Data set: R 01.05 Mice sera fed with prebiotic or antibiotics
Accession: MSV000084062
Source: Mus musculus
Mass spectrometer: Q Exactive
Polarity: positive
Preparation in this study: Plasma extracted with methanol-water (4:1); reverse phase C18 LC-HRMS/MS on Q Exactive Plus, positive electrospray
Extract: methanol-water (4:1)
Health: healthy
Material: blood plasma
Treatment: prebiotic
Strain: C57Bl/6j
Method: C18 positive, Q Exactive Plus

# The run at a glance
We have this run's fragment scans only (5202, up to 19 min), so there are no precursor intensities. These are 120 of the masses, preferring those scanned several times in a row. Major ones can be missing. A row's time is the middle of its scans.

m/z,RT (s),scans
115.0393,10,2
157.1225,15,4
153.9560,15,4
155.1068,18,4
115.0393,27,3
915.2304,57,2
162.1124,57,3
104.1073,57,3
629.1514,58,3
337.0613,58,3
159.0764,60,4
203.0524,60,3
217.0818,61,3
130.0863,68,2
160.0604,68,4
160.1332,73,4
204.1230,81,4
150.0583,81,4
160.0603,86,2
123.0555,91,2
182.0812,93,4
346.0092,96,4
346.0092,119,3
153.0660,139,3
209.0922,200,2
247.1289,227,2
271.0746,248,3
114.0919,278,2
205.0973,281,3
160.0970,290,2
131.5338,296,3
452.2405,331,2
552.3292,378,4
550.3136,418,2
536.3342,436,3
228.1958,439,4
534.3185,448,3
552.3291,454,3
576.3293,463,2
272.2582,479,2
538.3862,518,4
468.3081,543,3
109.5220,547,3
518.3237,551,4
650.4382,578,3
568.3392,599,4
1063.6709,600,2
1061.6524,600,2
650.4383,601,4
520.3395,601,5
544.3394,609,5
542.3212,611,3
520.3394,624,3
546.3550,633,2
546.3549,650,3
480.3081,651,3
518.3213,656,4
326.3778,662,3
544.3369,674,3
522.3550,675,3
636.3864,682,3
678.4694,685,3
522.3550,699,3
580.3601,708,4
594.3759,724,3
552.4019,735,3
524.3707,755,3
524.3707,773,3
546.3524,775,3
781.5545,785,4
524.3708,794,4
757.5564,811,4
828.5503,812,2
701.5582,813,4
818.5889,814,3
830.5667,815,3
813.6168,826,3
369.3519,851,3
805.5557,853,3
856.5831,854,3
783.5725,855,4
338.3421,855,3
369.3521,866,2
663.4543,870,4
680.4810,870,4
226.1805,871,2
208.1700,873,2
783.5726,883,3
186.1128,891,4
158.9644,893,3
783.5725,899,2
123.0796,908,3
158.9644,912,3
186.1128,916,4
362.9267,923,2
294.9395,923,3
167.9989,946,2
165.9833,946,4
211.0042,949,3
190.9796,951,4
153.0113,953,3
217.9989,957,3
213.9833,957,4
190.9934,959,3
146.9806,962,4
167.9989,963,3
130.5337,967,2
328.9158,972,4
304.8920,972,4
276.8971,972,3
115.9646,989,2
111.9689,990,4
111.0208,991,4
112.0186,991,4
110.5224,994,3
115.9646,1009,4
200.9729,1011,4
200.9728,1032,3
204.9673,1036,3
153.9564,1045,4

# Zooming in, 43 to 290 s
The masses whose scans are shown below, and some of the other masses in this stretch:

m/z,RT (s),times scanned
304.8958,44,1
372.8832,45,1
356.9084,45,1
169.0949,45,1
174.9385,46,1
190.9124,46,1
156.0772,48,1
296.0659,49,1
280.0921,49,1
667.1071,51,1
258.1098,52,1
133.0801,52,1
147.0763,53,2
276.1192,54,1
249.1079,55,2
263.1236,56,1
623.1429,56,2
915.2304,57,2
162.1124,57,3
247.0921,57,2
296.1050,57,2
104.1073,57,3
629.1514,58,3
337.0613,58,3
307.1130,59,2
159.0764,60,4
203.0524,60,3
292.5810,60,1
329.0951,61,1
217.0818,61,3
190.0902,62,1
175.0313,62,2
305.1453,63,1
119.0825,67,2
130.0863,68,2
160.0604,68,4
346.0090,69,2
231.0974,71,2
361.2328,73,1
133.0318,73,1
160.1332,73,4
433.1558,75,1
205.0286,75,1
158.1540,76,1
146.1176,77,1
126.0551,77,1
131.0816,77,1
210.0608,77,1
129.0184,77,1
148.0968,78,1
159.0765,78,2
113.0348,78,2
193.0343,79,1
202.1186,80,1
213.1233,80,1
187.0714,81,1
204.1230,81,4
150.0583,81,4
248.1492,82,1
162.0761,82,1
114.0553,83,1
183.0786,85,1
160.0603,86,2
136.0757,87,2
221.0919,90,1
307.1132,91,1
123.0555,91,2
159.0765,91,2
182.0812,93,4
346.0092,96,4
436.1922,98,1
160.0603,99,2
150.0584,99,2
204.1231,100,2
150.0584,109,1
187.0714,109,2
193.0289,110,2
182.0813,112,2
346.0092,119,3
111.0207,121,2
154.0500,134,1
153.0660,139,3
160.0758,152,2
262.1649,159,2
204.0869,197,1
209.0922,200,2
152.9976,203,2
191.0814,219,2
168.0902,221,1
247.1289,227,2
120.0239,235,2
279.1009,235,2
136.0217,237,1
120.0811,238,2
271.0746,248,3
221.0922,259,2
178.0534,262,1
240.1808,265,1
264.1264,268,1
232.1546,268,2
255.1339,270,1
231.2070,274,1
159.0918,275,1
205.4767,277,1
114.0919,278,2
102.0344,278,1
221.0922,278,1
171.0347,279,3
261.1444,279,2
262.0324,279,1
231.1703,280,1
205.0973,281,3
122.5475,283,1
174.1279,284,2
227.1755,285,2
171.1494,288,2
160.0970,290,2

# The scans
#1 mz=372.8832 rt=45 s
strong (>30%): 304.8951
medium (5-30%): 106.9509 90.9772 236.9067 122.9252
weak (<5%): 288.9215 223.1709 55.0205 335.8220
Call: Likely inorganic or metal-containing ion. Estimated probability 0.80.

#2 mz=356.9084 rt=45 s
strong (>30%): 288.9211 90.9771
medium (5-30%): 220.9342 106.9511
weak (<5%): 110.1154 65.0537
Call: Likely inorganic or metal-containing ion. This scan alone may not settle the call. Estimated probability 0.63.

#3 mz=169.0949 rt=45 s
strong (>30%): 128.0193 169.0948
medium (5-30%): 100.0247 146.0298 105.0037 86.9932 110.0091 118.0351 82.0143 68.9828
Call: Likely magnesium adduct ion: MgC7H15NO2+. Estimated probability 0.58.

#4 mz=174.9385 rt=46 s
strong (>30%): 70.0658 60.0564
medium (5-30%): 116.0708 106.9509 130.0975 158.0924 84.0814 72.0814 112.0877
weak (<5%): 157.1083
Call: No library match. No formula scored well.

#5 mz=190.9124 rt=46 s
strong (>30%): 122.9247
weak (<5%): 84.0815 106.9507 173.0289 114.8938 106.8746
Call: Likely salt cluster ion: C2H2O4NaK2+. Estimated probability 0.97.

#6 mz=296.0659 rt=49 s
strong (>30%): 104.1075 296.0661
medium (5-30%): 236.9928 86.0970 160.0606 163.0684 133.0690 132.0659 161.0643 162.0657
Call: [M+K]+ of C8H20NO6P, probably Glycero-3-phosphocholine, C[N+](C)(C)CCOP(=O)([O-])OCC(O)CO. Estimated probability 0.87. Likely class: Glycerophospholipids.
Peak assignments:
86.0970 C5H12N+
104.1075 C5H14NO+ choline
132.0659 C5H10NO3+
236.9928 C5H11KO6P+ (piece *CCOP(=O)([O-])OCC(O)CO)
296.0661 C8H20KNO6P+ (precursor)
Chance of each structure for C8H20NO6P [M+K]+:
Glycero-3-phosphocholine, C[N+](C)(C)CCOP(=O)([O-])OCC(O)CO, p=87%
something else, p=13%

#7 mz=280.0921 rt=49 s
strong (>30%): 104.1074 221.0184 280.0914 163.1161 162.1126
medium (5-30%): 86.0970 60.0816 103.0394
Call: Elutes with scan 6, and the two masses fit one molecule, C8H20NO6P, as [M+K]+ there and [M+Na]+ here. Best structure, with high confidence: Glycero-3-phosphocholine, C[N+](C)(C)CCOP(=O)([O-])OCC(O)CO (C8H20NO6P, [M+Na]+). Estimated probability 0.93. Likely class: Glycerophospholipids.
Peak assignments:
60.0816 C3H10N+ protonated trimethylamine
86.0970 C5H12N+ loss of C3H8NaO6P
103.0394 C4H7O3+
104.1074 C5H14NO+ choline
162.1126 C7H16NO3+ loss of CH4NaO3P
221.0184 C5H11NaO6P+ (piece *CCOP(=O)([O-])OCC(O)CO)
280.0914 C8H20NNaO6P+ (precursor)
Chance of each structure for C8H20NO6P [M+Na]+:
Glycero-3-phosphocholine, C[N+](C)(C)CCOP(=O)([O-])OCC(O)CO, p=93%
something else, p=7%

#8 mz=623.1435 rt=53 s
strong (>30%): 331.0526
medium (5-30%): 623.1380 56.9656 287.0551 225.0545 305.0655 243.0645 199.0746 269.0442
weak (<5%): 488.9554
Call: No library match. Ranked ion formulas (unconfirmed): C28H33O12P2+ 0.46; C17H36O22P+ 0.12.

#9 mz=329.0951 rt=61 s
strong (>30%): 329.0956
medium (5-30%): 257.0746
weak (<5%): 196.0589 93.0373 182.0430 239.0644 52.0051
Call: Tentative composition C11H18N2NaO8+. Estimated probability 0.67.
Peak assignments:
52.0051 C2N2+•
182.0430 C6H9NNaO4+ loss of C5H9NO4
196.0589 C7H11NNaO4+ loss of C4H7NO4
239.0644 C8H12N2NaO5+ loss of C3H6O3
257.0746 C8H14N2NaO6+ loss of C3H4O2
329.0956 C11H18N2NaO8+ (precursor)
Chance of each structure for C11H18N2O8 [M+Na]+:
O=C(O)CN(CCN(CC(=O)O)CC(=O)CO)CC(=O)O, p=38%
CC(CN(CC(=O)O)CC(=O)O)N(CC(=O)O)CC(=O)O, p=5%
something else, p=57%

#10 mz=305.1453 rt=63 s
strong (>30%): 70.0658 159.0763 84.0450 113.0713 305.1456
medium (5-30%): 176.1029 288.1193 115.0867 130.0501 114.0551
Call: [M+H]+ of C11H20N4O6, probably gamma-glutamylcitrulline, NC(=O)NCCCC(NC(=O)CCC(N)C(=O)O)C(=O)O. Estimated probability 0.77. Likely class: Carboxylic acids and derivatives.
Peak assignments:
70.0658 C4H8N+
84.0450 C4H6NO+
113.0713 C5H9N2O+ loss of C6H12N2O5
114.0551 C5H8NO2+ loss of C6H13N3O4
115.0867 C5H11N2O+ loss of C6H10N2O5
130.0501 C5H8NO3+ (piece *C(=O)CCC(N)C(=O)O)
159.0763 C6H11N2O3+ (piece *C(CCCNC(N)=O)C(=O)O)
176.1029 C6H14N3O3+ (piece *NC(CCCNC(N)=O)C(=O)O)
288.1193 C11H18N3O6+ loss of NH3
305.1456 C11H21N4O6+ (precursor)
Chance of each structure for C11H20N4O6 [M+H]+:
gamma-glutamylcitrulline, NC(=O)NCCCC(NC(=O)CCC(N)C(=O)O)C(=O)O, p=77%
something else, p=23%

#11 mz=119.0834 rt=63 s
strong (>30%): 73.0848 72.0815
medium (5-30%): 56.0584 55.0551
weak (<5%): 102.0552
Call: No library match. No formula scored well. By mass alone: 72.0815 C4H10N+, 55.0551 C4H7+.

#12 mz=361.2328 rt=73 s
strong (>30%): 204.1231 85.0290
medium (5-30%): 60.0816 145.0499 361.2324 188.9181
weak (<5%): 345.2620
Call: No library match. Ranked ion formulas (unconfirmed): C17H33N2O6+ 0.74. The first would be C17H32N2O6 as [M+H]+. Under C17H33N2O6+: assigned product ions: 204.1231 C9H18NO4+, 145.0499 C6H9O4+, 85.0290 C4H5O2+, 60.0816 C3H10N+.

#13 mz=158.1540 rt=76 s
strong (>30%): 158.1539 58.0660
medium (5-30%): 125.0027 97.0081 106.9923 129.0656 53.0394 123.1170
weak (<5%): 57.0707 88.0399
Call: Composition C9H20NO+; not identified further. Estimated probability 0.94. Likely class: Piperidines.
Peak assignments:
53.0394 C4H5+
57.0707 C4H9+ loss of C5H11NO
58.0660 C3H8N+ loss of C6H12O
123.1170 C9H15+ loss of H2O + NH3
158.1539 C9H20NO+ (precursor)
Chance of each structure for C9H19NO [M+H]+:
2,2,6,6-Tetramethyl-4-piperidinol, CC1(C)CC(O)CC(C)(C)N1, p=44%
something else, p=56%

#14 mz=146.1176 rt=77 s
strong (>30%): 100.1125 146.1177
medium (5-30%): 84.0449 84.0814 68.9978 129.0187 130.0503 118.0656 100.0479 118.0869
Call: Composition C7H16NO2+; not identified further. Estimated probability 1.00. Likely class: Carboxylic acids and derivatives.
Peak assignments:
84.0449 C4H6NO+
84.0814 C5H10N+ loss of C2H6O2
100.1125 C6H14N+ loss of CH2O2
118.0869 C5H12NO2+ loss of C2H4
146.1177 C7H16NO2+ (precursor)

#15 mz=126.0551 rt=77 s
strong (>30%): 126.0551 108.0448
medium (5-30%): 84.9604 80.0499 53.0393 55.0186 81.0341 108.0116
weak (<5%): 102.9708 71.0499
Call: Likely formula C6H7NO2 ([M+H]+, ion C6H8NO2+). Estimated probability 0.93. Likely class: Phenols.
Peak assignments:
53.0393 C4H5+ loss of C2H3NO2
55.0186 C3H3O+ loss of C3H5NO
71.0499 C4H7O+ loss of C2HNO
80.0499 C5H6N+ loss of CH2O2
81.0341 C5H5O+ loss of CH3NO
108.0448 C6H6NO+ loss of H2O
126.0551 C6H8NO2+ (precursor)
Chance of each structure for C6H7NO2 [M+H]+:
4-aminobenzene-1,3-diol, Nc1ccc(O)cc1O, p=7%
4-Aminocatechol, Nc1ccc(O)c(O)c1, p=7%
3-aminobenzene-1,2-diol, Nc1cccc(O)c1O, p=7%
2-aminobenzene-1,3-diol, Nc1c(O)cccc1O, p=5%
aminohydroquinone, Nc1cc(O)ccc1O, p=4%
something else, p=70%

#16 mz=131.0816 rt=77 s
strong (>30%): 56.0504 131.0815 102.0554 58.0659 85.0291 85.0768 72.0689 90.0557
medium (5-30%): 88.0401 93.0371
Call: Composition C5H11N2O2+; not identified further. Estimated probability 0.97. Likely class: Carboxylic acids and derivatives.
Peak assignments:
56.0504 C3H6N+ loss of C2H5NO2
58.0659 C3H8N+ loss of C2H3NO2
85.0291 C4H5O2+ loss of CH6N2
85.0768 C4H9N2+ loss of CH2O2
88.0401 C3H6NO2+ loss of C2H5N
90.0557 C3H8NO2+ loss of C2H3N
102.0554 C4H8NO2+ loss of CH3N
131.0815 C5H11N2O2+ (precursor)

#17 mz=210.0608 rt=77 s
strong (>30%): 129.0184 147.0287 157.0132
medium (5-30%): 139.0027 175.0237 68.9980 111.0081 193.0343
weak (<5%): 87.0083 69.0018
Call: C6H8O7, seen as [M+NH4]+. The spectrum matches Citric acid, O=C(O)CC(O)(CC(=O)O)C(=O)O (MSI level 2). Class: Organic acids and derivatives > Carboxylic acids and derivatives.
Peak assignments:
68.9980 C3HO2+
87.0083 C3H3O3+ loss of C3H9NO4
111.0081 C5H3O3+
129.0184 C5H5O4+
147.0287 C5H7O5+ loss of CH5NO2
157.0132 C6H5O5+ loss of 2 H2O + NH3
175.0237 C6H7O6+ loss of H2O + NH3
193.0343 C6H9O7+ loss of NH3

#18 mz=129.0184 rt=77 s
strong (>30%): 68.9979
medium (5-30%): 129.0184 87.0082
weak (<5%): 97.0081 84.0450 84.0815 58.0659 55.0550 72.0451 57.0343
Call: Likely formula C5H4O4 ([M+H]+, ion C5H5O4+). This scan alone may not settle the call. Estimated probability 0.80.
Peak assignments:
68.9979 C3HO2+ loss of C2H4O2
87.0082 C3H3O3+ loss of C2H2O
129.0184 C5H5O4+ (precursor)

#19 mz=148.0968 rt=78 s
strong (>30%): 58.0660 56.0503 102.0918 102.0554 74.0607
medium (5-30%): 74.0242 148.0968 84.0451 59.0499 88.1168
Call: Composition C6H14NO3+; not identified further. Estimated probability 1.00. Likely class: Carboxylic acids and derivatives.
Peak assignments:
56.0503 C3H6N+ loss of C3H8O3
58.0660 C3H8N+ loss of C3H6O3
59.0499 C3H7O+ loss of C3H7NO2
74.0242 C2H4NO2+ loss of C4H10O
74.0607 C3H8NO+ loss of C3H6O2
84.0451 C4H6NO+
102.0554 C4H8NO2+ loss of C2H6O
102.0918 C5H12NO+ loss of CH2O2
148.0968 C6H14NO3+ (precursor)

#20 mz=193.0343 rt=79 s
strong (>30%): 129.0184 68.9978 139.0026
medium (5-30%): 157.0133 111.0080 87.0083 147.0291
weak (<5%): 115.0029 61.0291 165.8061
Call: Appears at about the same time as scan 17, and together they fit one molecule, C6H8O7, as [M+NH4]+ there and [M+H]+ here. C6H8O7, seen as [M+H]+. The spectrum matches Citric acid, OC(=O)CC(O)(CC(=O)O)C(=O)O (MSI level 2). Belongs to Organic acids and derivatives > Carboxylic acids and derivatives.
Peak assignments:
68.9978 C3HO2+ loss of C3H8O5
87.0083 C3H3O3+ loss of C3H6O4
111.0080 C5H3O3+
115.0029 C4H3O4+ loss of C2H6O3
129.0184 C5H5O4+ loss of CH2O2 + H2O
147.0291 C5H7O5+ loss of CH2O2
157.0133 C6H5O5+ loss of 2 H2O

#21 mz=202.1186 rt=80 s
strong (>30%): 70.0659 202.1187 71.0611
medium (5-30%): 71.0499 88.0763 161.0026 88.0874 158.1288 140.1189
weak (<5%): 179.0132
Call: Level 3: C8H15N3O3 | [M+H]+ | 2-Oxo-5-(3,3-dimethylguanidine-1-yl)pentanoic acid or isomer | CN(C)C(=N)NCCCC(=O)C(=O)O.
Peak assignments:
70.0659 C4H8N+ loss of C4H8N2O3
71.0611 C3H7N2+ loss of C5H9NO3
88.0874 C3H10N3+ loss of C5H6O3
140.1189 C7H14N3+ loss of CH2O3
158.1288 C7H16N3O+ loss of CO2
202.1187 C8H16N3O3+ (precursor)

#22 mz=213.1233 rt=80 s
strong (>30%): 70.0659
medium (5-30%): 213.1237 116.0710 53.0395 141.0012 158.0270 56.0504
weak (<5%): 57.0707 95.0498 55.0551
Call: [M+H]+ of C10H16N2O3; a weak lead is Pro-Pro, O=C(O)C1CCCN1C(=O)C1CCCN1 or something close to it. Estimated probability 0.57. Likely class: Carboxylic acids and derivatives.
Peak assignments:
53.0395 C4H5+ loss of C6H12N2O3
55.0551 C4H7+ loss of C6H10N2O3
56.0504 C3H6N+ loss of C7H11NO3
57.0707 C4H9+ loss of C6H8N2O3
70.0659 C4H8N+ loss of C6H9NO3
95.0498 C6H7O+ loss of C4H10N2O2
116.0710 C5H10NO2+ loss of C5H7NO
213.1237 C10H17N2O3+ (precursor)

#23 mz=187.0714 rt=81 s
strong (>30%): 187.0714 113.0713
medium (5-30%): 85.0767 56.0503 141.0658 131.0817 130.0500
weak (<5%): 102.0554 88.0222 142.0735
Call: Likely formula C7H10N2O4 ([M+H]+, ion C7H11N2O4+). Estimated probability 0.91. Likely class: Carboxylic acids and derivatives.
Peak assignments:
56.0503 C3H6N+ loss of C4H5NO4
85.0767 C4H9N2+ loss of C3H2O4
102.0554 C4H8NO2+ loss of C3H3NO2
113.0713 C5H9N2O+ loss of C2H2O3
130.0500 C5H8NO3+ loss of C2H3NO
131.0817 C5H11N2O2+ loss of C2O2
141.0658 C6H9N2O2+ loss of CH2O2
187.0714 C7H11N2O4+ (precursor)
Chance of each structure for C7H10N2O4 [M+H]+:
2-(4-methyl-2,3-dioxopiperazin-1-yl)acetic acid, CN1CCN(CC(=O)O)C(=O)C1=O, p=21%
2-(4-methyl-2,5-dioxopiperazin-1-yl)acetic acid, CN1CC(=O)N(CC(=O)O)CC1=O, p=4%
something else, p=75%

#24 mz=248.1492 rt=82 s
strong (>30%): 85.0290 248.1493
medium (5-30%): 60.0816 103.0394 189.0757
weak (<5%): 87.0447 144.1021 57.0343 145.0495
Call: [M+H]+ of CAR 4:0;O, C11H21NO5; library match, given at the level the spectrum supports. (acylcarnitine).
Peak assignments:
60.0816 C3H10N+ loss of C8H12O5
85.0290 C4H5O2+ loss of C7H17NO3
103.0394 C4H7O3+ loss of C7H15NO2
144.1021 C7H14NO2+ loss of C4H8O3
189.0757 C8H13O5+ loss of C3H9N
248.1493 C11H22NO5+ (precursor)

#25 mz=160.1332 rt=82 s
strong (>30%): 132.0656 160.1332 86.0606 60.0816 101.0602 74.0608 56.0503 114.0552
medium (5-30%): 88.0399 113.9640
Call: Composition C8H18NO2+; not identified further. Estimated probability 0.97.
Peak assignments:
56.0503 C3H6N+ loss of C5H12O2
60.0816 C3H10N+ loss of C5H8O2
74.0608 C3H8NO+ loss of C5H10O
86.0606 C4H8NO+ loss of C4H10O
88.0399 C3H6NO2+ loss of C5H12
101.0602 C5H9O2+ loss of C3H9N
160.1332 C8H18NO2+ (precursor)

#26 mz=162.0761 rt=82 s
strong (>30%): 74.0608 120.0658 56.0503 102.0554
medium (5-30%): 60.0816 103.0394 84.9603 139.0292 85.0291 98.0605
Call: Likely formula C6H11NO4 ([M+H]+, ion C6H12NO4+). Estimated probability 0.99. Likely class: Carboxylic acids and derivatives.
Peak assignments:
56.0503 C3H6N+ loss of C3H6O4
60.0816 C3H10N+ loss of C3H2O4
74.0608 C3H8NO+ loss of C3H4O3
85.0291 C4H5O2+ loss of C2H7NO2
98.0605 C5H8NO+ loss of CH2O2 + H2O
102.0554 C4H8NO2+ loss of C2H4O2
103.0394 C4H7O3+ loss of C2H5NO
120.0658 C4H10NO3+ loss of C2H2O
Chance of each structure for C6H11NO4 [M+H]+:
N-acetyl-threonine, CC(=O)NC(C(=O)O)C(C)O, p=16%
something else, p=84%

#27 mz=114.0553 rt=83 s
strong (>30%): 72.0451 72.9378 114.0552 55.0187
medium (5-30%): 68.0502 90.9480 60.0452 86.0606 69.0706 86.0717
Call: Composition C5H8NO2+; not identified further. Possibly formed in the source. Estimated probability 1.00.
Peak assignments:
55.0187 C3H3O+ loss of C2H5NO
60.0452 C2H6NO+ loss of C3H2O
68.0502 C4H6N+ loss of CH2O2
72.0451 C3H6NO+ loss of C2H2O
86.0606 C4H8NO+ loss of CO
114.0552 C5H8NO2+ (precursor)

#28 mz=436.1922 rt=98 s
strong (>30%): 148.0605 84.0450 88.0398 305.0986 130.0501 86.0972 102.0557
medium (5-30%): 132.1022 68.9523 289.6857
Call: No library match. Ranked ion formulas (unconfirmed): C17H30N3O10+ 0.73. The first would be C17H29N3O10 as [M+H]+. Under C17H30N3O10+: fragment formulas: 305.0986 C11H17N2O8+, 148.0605 C5H10NO4+, 132.1022 C6H14NO2+, 130.0501 C5H8NO3+, 102.0557 C4H8NO2+, 88.0398 C3H6NO2+, 86.0972 C5H12N+, 84.0450 C4H6NO+.

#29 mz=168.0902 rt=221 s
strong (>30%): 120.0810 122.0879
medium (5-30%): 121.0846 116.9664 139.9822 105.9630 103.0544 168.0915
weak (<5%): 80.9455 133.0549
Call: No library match. No formula scored well. By mass alone: 120.0810 C8H10N+, 103.0544 C8H7+. Commonly read as 120.0810 (phenylalanine immonium), though other structures fit.

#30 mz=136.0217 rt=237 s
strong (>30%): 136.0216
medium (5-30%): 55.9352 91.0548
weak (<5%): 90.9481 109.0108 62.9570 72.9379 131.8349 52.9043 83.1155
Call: Likely inorganic or metal-containing ion. Estimated probability 0.80.

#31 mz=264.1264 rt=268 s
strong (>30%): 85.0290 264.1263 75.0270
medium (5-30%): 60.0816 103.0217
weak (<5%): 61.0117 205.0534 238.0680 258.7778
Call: Composition C11H22NO4S+; not identified further. Estimated probability 0.97. Likely class: Fatty Acyls.
Peak assignments:
60.0816 C3H10N+
61.0117 C2H5S+
75.0270 C3H7S+ loss of C8H15NO4
85.0290 C4H5O2+ loss of C7H17NO2S
103.0217 C4H7OS+ loss of C7H15NO3
264.1263 C11H22NO4S+ (precursor)

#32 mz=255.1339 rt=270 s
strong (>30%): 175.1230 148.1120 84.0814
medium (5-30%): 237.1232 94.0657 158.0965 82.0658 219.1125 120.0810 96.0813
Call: [M+H]+ of C12H18N2O4, probably pyrraline, NC(CCCCn1c(C=O)ccc1CO)C(=O)O. Estimated probability 0.70. Likely class: Carboxylic acids and derivatives.
Peak assignments:
82.0658 C5H8N+ loss of C7H11NO4
84.0814 C5H10N+ loss of C7H9NO4
94.0657 C6H8N+ loss of C6H11NO4
96.0813 C6H10N+ loss of C6H9NO4
120.0810 C8H10N+ loss of C4H9NO4
148.1120 C10H14N+ loss of C2H5NO4
158.0965 C11H12N+
175.1230 C11H15N2+ loss of CH4O4
219.1125 C12H15N2O2+ loss of 2 H2O
237.1232 C12H17N2O3+ loss of H2O
Chance of each structure for C12H18N2O4 [M+H]+:
pyrraline, NC(CCCCn1c(C=O)ccc1CO)C(=O)O, p=70%
NC(CCCCc1cc(CO)[nH]c1C=O)C(=O)O, p=4%
something else, p=26%

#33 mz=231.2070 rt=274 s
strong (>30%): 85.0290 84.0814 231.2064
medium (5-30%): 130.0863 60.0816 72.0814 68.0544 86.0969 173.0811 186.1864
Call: Tentative composition C12H27N2O2+. This spectrum alone may not be enough to confirm it. Estimated probability 0.84.
Peak assignments:
60.0816 C3H10N+ loss of C9H17NO2
72.0814 C4H10N+ loss of C8H17NO2
84.0814 C5H10N+ loss of C7H17NO2
85.0290 C4H5O2+
86.0969 C5H12N+ loss of C7H15NO2
130.0863 C6H12NO2+ loss of C6H15N
186.1864 C11H24NO+ loss of CH3NO
231.2064 C12H27N2O2+ (precursor)
Chance of each structure for C12H26N2O2 [M+H]+:
2-amino-6-(dipropylamino)hexanoic acid, CCCN(CCC)CCCCC(N)C(=O)O, p=15%
2-amino-6-(hexylamino)hexanoic acid, CCCCCCNCCCCC(N)C(=O)O, p=14%
something else, p=71%

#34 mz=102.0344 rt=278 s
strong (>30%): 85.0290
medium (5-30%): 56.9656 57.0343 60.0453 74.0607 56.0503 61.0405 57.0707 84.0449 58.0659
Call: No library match. No formula scored well.

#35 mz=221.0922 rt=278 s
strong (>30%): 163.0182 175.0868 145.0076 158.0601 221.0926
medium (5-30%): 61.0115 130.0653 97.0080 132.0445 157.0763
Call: Composition C11H13N2O3+; not identified further.

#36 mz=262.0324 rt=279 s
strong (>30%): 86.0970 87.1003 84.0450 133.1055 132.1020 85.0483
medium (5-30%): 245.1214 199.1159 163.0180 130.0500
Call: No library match. No formula scored well. By mass alone: 84.0450 C4H6NO+. Commonly read as 84.0450 (glutamate or glutamine fragment), though other structures fit.

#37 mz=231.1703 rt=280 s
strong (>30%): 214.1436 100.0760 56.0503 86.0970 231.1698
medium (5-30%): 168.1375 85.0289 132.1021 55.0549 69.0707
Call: [M+H]+ of C11H22N2O3; a weak lead is 2-(5-aminopentanoylamino)-4-methylpentanoic acid, CC(C)CC(NC(=O)CCCCN)C(=O)O or something close to it. Estimated probability 0.56. Likely class: Carboxylic acids and derivatives.
Peak assignments:
55.0549 C4H7+ loss of C7H16N2O3
56.0503 C3H6N+ loss of C8H17NO3
69.0707 C5H9+ loss of C6H14N2O3
85.0289 C4H5O2+ loss of C7H18N2O
86.0970 C5H12N+ loss of C6H11NO3
100.0760 C5H10NO+ loss of C6H13NO2
132.1021 C6H14NO2+ loss of C5H9NO
214.1436 C11H20NO3+ loss of NH3
231.1698 C11H23N2O3+ (precursor)

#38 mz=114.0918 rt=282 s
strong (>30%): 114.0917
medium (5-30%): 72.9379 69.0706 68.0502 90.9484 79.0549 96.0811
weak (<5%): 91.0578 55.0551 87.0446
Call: Likely formula C6H11NO ([M+H]+, ion C6H12NO+). Estimated probability 0.85.
Peak assignments:
55.0551 C4H7+ loss of C2H5NO
68.0502 C4H6N+ loss of C2H6O
69.0706 C5H9+ loss of CH3NO
79.0549 C6H7+ loss of H2O + NH3
96.0811 C6H10N+ loss of H2O
114.0917 C6H12NO+ (precursor)
Chance of each structure for C6H11NO [M+H]+:
Caprolactam, OC1=NCCCCC1, p=46%
something else, p=54%

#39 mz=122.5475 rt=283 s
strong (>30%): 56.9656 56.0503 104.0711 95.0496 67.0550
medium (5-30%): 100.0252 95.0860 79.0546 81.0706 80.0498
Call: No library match. No formula scored well.

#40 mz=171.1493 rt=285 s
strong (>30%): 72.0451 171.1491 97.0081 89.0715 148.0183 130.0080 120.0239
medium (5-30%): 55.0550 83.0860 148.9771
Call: Likely formula C9H18N2O ([M+H]+, ion C9H19N2O+).

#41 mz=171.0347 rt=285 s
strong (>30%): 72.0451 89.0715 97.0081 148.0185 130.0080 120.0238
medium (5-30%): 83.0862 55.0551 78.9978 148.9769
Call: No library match. No formula scored well. By mass alone: 55.0551 C4H7+.

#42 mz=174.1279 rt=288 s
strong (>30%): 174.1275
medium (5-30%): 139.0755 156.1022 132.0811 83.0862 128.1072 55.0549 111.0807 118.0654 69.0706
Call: Tentative composition C12H16N+. Estimated probability 0.87.
Peak assignments:
55.0549 C4H7+ loss of C8H9N
69.0706 C5H9+ loss of C7H7N
83.0862 C6H11+ loss of C6H5N
118.0654 C8H8N+ loss of C4H8
132.0811 C9H10N+ loss of C3H6
174.1275 C12H16N+ (precursor)
Chance of each structure for C12H15N [M+H]+:
2,2,4-Trimethyl-1,2-dihydroquinoline, CC1=CC(C)(C)Nc2ccccc21, p=13%
something else, p=87%

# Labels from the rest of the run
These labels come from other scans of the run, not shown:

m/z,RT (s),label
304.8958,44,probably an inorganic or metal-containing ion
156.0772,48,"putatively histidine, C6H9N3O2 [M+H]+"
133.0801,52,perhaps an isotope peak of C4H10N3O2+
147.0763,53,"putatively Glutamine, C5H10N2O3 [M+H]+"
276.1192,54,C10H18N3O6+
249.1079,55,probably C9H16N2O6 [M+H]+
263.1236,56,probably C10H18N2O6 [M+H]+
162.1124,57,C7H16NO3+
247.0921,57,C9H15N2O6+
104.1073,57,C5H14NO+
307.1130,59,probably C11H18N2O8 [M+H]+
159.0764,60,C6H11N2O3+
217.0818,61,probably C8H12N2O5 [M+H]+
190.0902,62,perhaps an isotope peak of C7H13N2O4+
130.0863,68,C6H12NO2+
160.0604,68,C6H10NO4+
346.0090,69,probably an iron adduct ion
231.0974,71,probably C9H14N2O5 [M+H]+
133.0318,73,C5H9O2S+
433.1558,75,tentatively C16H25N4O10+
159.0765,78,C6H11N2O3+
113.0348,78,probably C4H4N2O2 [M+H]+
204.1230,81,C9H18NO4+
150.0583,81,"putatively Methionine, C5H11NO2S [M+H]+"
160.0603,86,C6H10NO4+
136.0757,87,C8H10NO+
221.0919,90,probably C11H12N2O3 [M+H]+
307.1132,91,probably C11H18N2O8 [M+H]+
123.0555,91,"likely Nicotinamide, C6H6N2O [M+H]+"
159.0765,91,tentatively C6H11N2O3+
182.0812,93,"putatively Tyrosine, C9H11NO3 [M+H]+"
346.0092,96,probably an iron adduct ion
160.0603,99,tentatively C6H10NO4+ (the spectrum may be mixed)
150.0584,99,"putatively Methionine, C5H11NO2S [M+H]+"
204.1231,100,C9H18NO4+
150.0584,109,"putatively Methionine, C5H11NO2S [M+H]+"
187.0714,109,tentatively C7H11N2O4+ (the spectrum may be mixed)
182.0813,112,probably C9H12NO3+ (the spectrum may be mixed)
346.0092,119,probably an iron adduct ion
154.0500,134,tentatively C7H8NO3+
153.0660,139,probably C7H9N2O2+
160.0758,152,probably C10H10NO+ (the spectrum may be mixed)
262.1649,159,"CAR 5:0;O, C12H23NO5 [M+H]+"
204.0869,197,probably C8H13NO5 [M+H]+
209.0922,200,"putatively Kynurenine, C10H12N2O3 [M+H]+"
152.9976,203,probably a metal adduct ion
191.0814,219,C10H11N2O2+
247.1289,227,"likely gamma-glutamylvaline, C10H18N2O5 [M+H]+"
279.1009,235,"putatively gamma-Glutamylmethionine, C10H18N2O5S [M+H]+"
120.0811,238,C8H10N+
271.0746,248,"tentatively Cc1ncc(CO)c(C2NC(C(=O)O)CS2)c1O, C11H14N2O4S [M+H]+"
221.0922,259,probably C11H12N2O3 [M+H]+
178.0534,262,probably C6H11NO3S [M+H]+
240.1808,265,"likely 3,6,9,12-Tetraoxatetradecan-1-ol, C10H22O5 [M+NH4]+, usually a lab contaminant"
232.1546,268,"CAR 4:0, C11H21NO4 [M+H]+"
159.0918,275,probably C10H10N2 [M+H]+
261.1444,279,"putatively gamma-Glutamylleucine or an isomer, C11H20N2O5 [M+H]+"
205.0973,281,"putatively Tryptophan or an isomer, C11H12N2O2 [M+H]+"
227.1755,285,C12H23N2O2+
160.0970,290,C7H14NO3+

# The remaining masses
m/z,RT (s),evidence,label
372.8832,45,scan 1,probably an inorganic or metal-containing ion
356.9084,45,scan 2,probably an inorganic or metal-containing ion
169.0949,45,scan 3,probably a magnesium adduct ion
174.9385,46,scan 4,unknown
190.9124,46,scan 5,probably a salt cluster ion
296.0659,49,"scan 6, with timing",probably [M+K]+ of the molecule that gives 280.0921 (Glycero-3-phosphocholine)
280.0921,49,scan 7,"Glycero-3-phosphocholine, C8H20NO6P [M+Na]+"
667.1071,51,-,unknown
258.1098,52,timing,probably [M+H]+ of the molecule that gives 280.0921 (Glycero-3-phosphocholine)
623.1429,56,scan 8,unknown
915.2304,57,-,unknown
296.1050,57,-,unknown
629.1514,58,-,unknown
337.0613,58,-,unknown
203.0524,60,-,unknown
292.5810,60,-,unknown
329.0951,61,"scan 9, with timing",probably [M+Na]+ of the molecule that gives 307.1130 (C11H18N2O8)
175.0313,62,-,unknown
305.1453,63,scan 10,"likely gamma-glutamylcitrulline, C11H20N4O6 [M+H]+"
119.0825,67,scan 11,unknown
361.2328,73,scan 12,unknown
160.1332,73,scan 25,C8H18NO2+
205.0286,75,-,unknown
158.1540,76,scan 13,C9H20NO+
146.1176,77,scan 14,C7H16NO2+
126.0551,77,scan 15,probably C6H7NO2 [M+H]+
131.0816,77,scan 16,C5H11N2O2+
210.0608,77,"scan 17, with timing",probably [M+NH4]+ of the molecule that gives 193.0343 (putatively Citric acid)
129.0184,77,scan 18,probably C5H4O4 [M+H]+
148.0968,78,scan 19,C6H14NO3+
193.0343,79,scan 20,"putatively Citric acid, C6H8O7 [M+H]+"
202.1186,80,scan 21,"tentatively 2-Oxo-5-(3,3-dimethylguanidine-1-yl)pentanoic acid or an isomer, C8H15N3O3 [M+H]+"
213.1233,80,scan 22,"tentatively Pro-Pro or an isomer, C10H16N2O3 [M+H]+"
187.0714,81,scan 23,probably C7H10N2O4 [M+H]+
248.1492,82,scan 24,"putatively CAR 4:0;O, C11H21NO5 [M+H]+"
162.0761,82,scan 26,probably C6H11NO4 [M+H]+
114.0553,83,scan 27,C5H8NO2+
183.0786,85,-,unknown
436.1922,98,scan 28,unknown
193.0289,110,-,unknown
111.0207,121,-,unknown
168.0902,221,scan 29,unknown
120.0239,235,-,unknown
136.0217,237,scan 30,probably an inorganic or metal-containing ion
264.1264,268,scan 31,C11H22NO4S+
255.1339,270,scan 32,"likely pyrraline, C12H18N2O4 [M+H]+"
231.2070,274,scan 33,tentatively C12H27N2O2+
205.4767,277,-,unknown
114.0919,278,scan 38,probably C6H11NO [M+H]+
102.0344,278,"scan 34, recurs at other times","unknown (perhaps background, or a peak's tail)"
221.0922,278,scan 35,probably C11H13N2O3+
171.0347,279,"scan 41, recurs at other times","unknown (perhaps background, or a peak's tail)"
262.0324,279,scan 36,unknown
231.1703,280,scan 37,"tentatively 2-(5-aminopentanoylamino)-4-methylpentanoic acid or an isomer, C11H22N2O3 [M+H]+"
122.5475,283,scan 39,unknown
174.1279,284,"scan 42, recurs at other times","tentatively C12H16N+ (perhaps background, or a peak's tail)"
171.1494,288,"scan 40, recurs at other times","probably C9H18N2O [M+H]+ (perhaps background, or a peak's tail)"

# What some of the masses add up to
- At 49 s, 3 masses probably come from one molecule, Glycero-3-phosphocholine (C8H20NO6P): 280.0921 [M+Na]+, 258.1098 [M+H]+ and 296.0659 [M+K]+.
- At 59 s, 2 masses probably come from one molecule, C11H18N2O8: 307.1130 [M+H]+ and 329.0951 [M+Na]+.
- At 79 s, 2 masses probably come from one molecule, putatively Citric acid (C6H8O7): 193.0343 [M+H]+ and 210.0608 [M+NH4]+.